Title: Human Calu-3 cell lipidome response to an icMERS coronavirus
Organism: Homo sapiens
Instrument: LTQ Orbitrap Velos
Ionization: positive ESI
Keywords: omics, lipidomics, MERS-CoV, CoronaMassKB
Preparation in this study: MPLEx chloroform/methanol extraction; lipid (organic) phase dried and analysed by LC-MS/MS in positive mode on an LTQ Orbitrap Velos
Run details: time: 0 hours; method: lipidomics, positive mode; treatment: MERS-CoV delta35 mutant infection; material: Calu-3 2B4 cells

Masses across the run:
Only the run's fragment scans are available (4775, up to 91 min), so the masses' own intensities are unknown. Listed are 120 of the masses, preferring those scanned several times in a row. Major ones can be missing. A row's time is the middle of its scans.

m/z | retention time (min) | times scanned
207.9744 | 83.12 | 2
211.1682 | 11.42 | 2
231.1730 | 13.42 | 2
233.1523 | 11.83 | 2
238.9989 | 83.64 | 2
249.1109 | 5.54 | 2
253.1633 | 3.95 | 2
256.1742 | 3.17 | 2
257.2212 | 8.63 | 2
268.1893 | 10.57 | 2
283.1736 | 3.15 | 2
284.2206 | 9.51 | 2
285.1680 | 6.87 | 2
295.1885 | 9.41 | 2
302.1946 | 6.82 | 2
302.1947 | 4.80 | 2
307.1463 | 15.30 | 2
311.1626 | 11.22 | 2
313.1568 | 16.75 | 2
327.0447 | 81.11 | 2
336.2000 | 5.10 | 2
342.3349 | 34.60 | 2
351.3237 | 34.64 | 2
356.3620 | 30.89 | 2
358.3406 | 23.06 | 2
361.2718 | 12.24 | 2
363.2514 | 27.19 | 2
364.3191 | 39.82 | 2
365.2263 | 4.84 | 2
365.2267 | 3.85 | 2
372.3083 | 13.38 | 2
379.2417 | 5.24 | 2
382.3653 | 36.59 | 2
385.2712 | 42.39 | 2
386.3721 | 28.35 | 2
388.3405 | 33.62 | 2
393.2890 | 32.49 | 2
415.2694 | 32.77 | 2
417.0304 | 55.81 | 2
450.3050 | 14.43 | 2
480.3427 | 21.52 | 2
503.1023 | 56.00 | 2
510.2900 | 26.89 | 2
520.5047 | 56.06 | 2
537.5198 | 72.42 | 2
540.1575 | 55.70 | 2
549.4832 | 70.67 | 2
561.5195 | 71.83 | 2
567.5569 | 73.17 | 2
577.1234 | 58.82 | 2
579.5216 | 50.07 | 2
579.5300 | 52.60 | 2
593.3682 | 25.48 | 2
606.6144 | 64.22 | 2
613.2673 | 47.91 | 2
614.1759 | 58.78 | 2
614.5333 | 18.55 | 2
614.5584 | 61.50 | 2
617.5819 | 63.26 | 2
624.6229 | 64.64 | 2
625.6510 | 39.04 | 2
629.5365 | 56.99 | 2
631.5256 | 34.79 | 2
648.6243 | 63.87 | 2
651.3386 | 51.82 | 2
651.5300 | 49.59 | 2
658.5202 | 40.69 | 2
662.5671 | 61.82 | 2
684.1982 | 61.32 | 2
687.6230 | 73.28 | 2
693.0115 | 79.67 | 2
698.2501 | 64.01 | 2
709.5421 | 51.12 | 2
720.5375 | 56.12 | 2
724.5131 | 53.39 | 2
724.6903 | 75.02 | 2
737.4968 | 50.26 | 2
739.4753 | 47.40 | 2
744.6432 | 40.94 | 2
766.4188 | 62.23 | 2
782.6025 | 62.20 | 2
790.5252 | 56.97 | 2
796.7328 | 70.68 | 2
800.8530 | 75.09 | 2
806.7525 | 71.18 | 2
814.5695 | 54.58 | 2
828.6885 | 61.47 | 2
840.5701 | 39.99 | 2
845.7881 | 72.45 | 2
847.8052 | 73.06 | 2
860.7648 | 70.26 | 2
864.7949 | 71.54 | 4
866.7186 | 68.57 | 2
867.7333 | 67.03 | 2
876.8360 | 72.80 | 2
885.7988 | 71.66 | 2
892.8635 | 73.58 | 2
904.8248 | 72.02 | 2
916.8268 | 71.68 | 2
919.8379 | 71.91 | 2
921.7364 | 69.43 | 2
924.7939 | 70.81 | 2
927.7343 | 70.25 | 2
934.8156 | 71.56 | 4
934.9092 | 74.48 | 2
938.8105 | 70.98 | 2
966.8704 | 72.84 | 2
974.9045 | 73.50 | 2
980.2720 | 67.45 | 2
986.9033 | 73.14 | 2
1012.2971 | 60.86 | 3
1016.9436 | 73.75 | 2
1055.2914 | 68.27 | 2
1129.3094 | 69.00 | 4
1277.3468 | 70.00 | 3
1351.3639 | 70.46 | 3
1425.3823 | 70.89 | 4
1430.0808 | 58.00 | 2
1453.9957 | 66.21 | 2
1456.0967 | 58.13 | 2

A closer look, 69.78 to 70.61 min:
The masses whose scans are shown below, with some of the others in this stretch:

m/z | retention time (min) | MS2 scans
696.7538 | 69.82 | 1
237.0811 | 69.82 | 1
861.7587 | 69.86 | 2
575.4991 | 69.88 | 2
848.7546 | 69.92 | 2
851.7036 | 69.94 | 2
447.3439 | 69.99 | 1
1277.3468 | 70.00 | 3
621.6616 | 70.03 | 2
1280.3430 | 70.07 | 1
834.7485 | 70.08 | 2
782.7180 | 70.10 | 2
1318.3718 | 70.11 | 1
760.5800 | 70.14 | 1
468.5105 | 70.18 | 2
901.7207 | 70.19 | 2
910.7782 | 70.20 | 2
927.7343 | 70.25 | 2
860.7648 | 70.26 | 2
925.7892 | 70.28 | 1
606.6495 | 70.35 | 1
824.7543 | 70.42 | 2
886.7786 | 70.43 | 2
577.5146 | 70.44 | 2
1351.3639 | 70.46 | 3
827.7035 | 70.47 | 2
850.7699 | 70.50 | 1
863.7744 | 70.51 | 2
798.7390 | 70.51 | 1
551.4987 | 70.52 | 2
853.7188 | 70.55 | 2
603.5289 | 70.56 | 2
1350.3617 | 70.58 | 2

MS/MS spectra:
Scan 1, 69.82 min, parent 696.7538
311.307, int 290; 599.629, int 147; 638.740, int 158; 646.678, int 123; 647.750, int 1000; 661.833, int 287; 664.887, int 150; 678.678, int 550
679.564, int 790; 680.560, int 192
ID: Likely inorganic or metal-containing ion. (p = 0.65)

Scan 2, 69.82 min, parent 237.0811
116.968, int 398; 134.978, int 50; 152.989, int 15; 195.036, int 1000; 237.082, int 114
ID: Likely inorganic or metal-containing ion. (p = 0.93)

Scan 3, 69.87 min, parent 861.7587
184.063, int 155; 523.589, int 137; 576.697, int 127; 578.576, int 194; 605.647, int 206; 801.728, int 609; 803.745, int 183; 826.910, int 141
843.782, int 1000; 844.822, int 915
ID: Best ion formula, uncertain: C53H101N2O6+. Another ion of the same compound would help confirm this.

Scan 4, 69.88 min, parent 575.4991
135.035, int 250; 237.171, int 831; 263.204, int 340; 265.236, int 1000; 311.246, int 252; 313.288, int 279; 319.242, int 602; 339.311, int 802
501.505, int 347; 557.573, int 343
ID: Best ion formula, uncertain: C37H67O4+. This scan alone may not settle the call.

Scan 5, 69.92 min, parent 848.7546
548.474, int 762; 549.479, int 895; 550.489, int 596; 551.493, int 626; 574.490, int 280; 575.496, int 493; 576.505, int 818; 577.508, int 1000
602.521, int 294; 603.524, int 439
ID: Best ion formula, uncertain: C53H100NO6+. What was isolated is the M+2 isotope of that ion.

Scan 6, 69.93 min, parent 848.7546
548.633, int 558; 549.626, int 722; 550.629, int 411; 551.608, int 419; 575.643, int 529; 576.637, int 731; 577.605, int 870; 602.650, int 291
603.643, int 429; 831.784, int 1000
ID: Best ion formula, uncertain: C53H100NO6+. What was isolated is the M+2 isotope of that ion.

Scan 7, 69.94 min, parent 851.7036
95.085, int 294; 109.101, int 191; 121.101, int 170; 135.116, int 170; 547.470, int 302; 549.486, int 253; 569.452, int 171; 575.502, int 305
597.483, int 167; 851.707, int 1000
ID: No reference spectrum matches. No formula scored well. Small ions: 135.116 C10H15+, 121.101 C9H13+, 109.101 C8H13+, 95.085 C7H11+.

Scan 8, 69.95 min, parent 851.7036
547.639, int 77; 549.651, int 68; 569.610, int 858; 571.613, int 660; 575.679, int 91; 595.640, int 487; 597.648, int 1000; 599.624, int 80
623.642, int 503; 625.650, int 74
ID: Best ion formula, uncertain: C53H96NaO6+. This scan alone may not settle the call.

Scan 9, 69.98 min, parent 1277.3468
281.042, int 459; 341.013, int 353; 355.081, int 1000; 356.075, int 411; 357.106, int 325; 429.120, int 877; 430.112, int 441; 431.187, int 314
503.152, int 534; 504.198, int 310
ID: Likely siloxane background ion. This scan alone may not settle the call. (p = 0.93)

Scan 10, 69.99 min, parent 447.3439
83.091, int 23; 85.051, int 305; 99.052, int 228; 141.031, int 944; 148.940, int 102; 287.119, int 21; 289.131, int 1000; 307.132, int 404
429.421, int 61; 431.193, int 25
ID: Best ion formula, uncertain: C28H47O4+. This scan alone may not settle the call. Much of the strong signal is not assigned to this ion.

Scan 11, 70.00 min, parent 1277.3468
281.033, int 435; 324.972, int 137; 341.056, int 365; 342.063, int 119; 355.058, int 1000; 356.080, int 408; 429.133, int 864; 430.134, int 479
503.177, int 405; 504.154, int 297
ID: Likely siloxane background ion. This scan alone may not settle the call. (p = 0.93)

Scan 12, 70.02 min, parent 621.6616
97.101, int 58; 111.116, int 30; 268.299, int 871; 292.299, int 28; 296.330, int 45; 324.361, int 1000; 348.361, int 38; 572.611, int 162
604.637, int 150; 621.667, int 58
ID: C41H85N2O+; most likely C41H84N2O as [M+H]+. No structure assigned. (p = 0.77).
Fragment ions: 621.667 C41H85N2O+ precursor | 604.637 C41H82NO+ | 572.611 C40H78N+ | 324.361 C22H46N+ | 296.330 C20H42N+ | 268.299 C18H38N+ | 97.101 C7H13+

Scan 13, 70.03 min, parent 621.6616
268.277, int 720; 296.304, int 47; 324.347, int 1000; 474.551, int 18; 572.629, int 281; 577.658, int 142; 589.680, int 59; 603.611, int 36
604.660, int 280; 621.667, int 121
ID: Best ion formula, uncertain: C41H85N2O+. This scan alone may not settle the call.

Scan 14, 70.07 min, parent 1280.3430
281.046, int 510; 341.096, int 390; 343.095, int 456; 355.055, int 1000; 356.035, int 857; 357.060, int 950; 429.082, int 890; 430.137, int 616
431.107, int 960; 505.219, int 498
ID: Likely siloxane background ion. This scan alone may not settle the call. (p = 0.93)

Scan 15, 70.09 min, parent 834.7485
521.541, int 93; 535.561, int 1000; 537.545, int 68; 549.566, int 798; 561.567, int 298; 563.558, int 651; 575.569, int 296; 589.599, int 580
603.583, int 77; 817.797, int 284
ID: Composition C52H100NO6+; not identified further. This scan alone may not settle the call.

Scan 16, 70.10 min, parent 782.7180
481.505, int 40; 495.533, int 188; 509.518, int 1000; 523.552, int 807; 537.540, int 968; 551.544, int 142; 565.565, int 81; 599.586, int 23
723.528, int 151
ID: Best ion formula, uncertain: C48H96NO6+. This scan alone may not settle the call.

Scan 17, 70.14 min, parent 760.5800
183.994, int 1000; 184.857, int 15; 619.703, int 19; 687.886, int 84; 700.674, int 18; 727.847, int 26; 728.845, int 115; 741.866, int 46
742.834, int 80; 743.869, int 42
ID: Tentatively the lipid PC 34:1 (C42H82NO8P, [M+H]+). This scan alone may not settle the call. (p = 0.66)

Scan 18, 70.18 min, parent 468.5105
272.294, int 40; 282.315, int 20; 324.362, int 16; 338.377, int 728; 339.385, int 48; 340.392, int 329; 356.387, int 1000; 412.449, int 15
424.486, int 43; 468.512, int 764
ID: C31H66NO+; most likely C31H66NO as [M]+. No structure assigned. (p = 0.85).
Fragment ions: 468.512 C31H66NO+ precursor | 424.486 C29H62N+ | 356.387 C23H50NO+ | 340.392 C23H50N+ | 338.377 C23H48N+

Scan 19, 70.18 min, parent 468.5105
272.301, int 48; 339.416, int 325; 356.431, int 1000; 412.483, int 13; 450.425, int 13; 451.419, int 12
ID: Composition C31H66NO+; not identified further. This scan alone may not settle the call. Much of the strong signal is not assigned to this ion.

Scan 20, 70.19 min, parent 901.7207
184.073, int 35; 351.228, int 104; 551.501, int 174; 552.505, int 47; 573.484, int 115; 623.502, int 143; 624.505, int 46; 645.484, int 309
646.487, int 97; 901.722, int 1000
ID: Best ion formula, uncertain: C57H98NaO6+.
Fragment ions: 901.722 C57H98NaO6+ precursor | 645.484 C41H66NaO4+ | 351.228 C22H32NaO2+

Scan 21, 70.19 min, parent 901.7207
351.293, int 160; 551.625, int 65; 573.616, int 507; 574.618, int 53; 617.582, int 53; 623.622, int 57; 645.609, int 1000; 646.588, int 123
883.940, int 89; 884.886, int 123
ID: Best ion formula, uncertain: C57H98NaO6+. This scan alone may not settle the call.

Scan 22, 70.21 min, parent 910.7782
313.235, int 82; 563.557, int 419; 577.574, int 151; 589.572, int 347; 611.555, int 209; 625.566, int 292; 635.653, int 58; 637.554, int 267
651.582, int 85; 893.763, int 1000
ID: Best ion formula, uncertain: C58H104NO6+.

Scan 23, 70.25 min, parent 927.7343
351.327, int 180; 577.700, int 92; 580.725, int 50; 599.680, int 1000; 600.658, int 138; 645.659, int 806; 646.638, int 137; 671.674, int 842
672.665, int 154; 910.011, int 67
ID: Composition C59H100NaO6+; not identified further. This scan alone may not settle the call.

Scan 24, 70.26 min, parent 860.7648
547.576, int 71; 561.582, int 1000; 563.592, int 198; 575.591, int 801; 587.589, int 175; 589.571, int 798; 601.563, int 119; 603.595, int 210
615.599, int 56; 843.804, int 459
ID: Best ion formula, uncertain: C54H102NO6+. This scan alone may not settle the call.

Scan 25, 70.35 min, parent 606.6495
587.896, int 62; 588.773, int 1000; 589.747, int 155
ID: Likely inorganic or metal-containing ion. This scan alone may not settle the call. (p = 0.78)

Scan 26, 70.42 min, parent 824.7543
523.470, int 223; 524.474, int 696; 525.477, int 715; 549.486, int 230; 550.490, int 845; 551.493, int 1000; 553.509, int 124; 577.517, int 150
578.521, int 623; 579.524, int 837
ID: Best ion formula, uncertain: C51H100NO6+. What was isolated is the M+2 isotope of that ion.

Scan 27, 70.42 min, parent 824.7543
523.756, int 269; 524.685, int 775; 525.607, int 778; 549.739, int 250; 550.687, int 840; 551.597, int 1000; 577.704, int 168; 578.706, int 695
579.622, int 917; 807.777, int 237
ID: Best ion formula, uncertain: C51H100NO6+. What was isolated is the M+2 isotope of that ion.

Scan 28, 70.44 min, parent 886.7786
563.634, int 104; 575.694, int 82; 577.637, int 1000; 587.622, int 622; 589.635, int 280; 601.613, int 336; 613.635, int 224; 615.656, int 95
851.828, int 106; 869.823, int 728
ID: Best ion formula, uncertain: C56H104NO6+.

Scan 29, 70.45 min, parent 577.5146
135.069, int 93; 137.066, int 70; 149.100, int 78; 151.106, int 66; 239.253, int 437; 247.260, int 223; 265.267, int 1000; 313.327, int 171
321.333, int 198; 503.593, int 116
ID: Composition C37H69O4+; not identified further. This scan alone may not settle the call.

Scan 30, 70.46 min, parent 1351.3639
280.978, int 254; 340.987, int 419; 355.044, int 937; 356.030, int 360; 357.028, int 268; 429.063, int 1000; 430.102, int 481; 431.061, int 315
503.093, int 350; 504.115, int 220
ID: Likely siloxane background ion. This scan alone may not settle the call. (p = 0.93)

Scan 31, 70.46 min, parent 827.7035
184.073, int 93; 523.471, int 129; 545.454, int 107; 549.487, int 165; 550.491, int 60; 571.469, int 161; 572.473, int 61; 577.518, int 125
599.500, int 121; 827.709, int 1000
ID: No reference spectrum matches. No formula scored well.

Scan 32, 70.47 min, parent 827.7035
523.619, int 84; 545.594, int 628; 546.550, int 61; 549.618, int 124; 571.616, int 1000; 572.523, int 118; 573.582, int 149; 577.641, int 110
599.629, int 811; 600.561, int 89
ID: Composition C51H96NaO6+; not identified further. This scan alone may not settle the call.

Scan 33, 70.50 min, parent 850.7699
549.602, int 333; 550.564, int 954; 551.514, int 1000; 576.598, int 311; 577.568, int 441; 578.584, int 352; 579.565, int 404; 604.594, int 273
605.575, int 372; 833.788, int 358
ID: Best ion formula, uncertain: C53H102NO6+. What was isolated is the M+2 isotope of that ion.

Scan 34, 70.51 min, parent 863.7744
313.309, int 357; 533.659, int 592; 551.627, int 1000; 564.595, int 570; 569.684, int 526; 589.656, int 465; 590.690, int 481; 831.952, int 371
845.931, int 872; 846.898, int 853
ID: Best ion formula, uncertain: C53H103N2O6+. Another ion of the same compound would help confirm this.

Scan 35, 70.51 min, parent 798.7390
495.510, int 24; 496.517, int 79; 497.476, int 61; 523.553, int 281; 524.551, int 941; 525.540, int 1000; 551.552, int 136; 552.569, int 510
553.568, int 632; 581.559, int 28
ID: Best ion formula, uncertain: C49H98NO6+. What was isolated is the M+2 isotope of that ion.

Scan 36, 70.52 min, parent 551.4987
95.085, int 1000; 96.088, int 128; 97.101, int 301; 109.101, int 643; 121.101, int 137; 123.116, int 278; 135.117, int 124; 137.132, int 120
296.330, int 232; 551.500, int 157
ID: Best ion formula, uncertain: C35H67O4+. This scan alone may not settle the call. (p = 0.83).
Fragment ions: 551.500 C35H67O4+ precursor | 137.132 C10H17+ | 135.117 C10H15+ | 123.116 C9H15+ | 121.101 C9H13+ | 109.101 C8H13+ | 97.101 C7H13+ | 95.085 C7H11+

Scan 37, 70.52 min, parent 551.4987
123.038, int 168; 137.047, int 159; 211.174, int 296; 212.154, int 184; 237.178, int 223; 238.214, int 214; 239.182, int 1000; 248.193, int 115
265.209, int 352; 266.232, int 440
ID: Best ion formula, uncertain: C35H67O4+. This scan alone may not settle the call.

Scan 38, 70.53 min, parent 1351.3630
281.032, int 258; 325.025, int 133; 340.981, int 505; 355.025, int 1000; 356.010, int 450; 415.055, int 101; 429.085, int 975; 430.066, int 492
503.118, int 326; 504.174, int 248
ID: Likely siloxane background ion. This scan alone may not settle the call. (p = 0.93)

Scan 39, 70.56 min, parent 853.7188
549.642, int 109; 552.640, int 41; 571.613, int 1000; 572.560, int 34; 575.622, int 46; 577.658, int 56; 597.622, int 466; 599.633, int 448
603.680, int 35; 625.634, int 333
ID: Composition C53H98NaO6+; not identified further. This scan alone may not settle the call.

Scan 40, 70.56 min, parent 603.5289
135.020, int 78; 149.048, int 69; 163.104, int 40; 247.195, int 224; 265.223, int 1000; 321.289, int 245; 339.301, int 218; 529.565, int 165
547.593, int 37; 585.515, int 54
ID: Composition C39H71O4+; not identified further. This scan alone may not settle the call. Much of the strong signal is not assigned to this ion.

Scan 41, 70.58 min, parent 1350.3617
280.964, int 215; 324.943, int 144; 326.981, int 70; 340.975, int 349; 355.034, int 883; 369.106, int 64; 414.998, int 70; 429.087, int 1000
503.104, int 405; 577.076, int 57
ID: Likely siloxane background ion. This scan alone may not settle the call. (p = 0.93)

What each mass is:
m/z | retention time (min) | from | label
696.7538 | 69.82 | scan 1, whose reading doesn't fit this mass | unknown
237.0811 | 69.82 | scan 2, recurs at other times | probably an inorganic or metal-containing ion (perhaps background, or a peak's tail)
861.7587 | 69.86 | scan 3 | tentatively C53H101N2O6+
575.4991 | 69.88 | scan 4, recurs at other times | tentatively C37H67O4+ (perhaps background, or a peak's tail)
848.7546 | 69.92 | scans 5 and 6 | perhaps an isotope peak of C53H100NO6+
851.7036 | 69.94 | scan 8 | tentatively C53H96NaO6+
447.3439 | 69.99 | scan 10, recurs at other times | tentatively C28H47O4+ (the spectrum may be mixed) (perhaps background, or a peak's tail)
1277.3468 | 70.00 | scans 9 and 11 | probably a siloxane background ion
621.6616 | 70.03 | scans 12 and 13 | probably C41H84N2O [M+H]+
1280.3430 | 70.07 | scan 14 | probably a siloxane background ion
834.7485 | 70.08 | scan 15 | probably C52H100NO6+
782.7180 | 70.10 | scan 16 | tentatively C48H96NO6+
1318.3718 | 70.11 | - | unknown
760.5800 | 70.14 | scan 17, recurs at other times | tentatively PC 34:1, C42H82NO8P [M+H]+ (perhaps background, or a peak's tail)
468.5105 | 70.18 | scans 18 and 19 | probably C31H66NO [M]+
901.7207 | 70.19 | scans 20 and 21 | tentatively C57H98NaO6+
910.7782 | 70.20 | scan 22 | tentatively C58H104NO6+
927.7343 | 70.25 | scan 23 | probably C59H100NaO6+
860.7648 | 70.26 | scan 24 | tentatively C54H102NO6+
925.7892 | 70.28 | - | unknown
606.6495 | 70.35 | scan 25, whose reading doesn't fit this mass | unknown
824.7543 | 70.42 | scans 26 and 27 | perhaps an isotope peak of C51H100NO6+
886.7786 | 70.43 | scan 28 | tentatively C56H104NO6+
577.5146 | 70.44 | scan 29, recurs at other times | probably C37H69O4+ (perhaps background, or a peak's tail)
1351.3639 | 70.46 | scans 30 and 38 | probably a siloxane background ion
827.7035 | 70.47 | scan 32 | probably C51H96NaO6+
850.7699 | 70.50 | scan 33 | perhaps an isotope peak of C53H102NO6+
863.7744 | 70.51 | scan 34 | tentatively C53H103N2O6+
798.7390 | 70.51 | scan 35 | perhaps an isotope peak of C49H98NO6+
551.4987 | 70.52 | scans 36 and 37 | tentatively C35H67O4+
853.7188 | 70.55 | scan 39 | probably C53H98NaO6+
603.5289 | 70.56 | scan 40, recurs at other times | probably C39H71O4+ (the spectrum may be mixed) (perhaps background, or a peak's tail)
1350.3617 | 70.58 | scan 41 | probably a siloxane background ion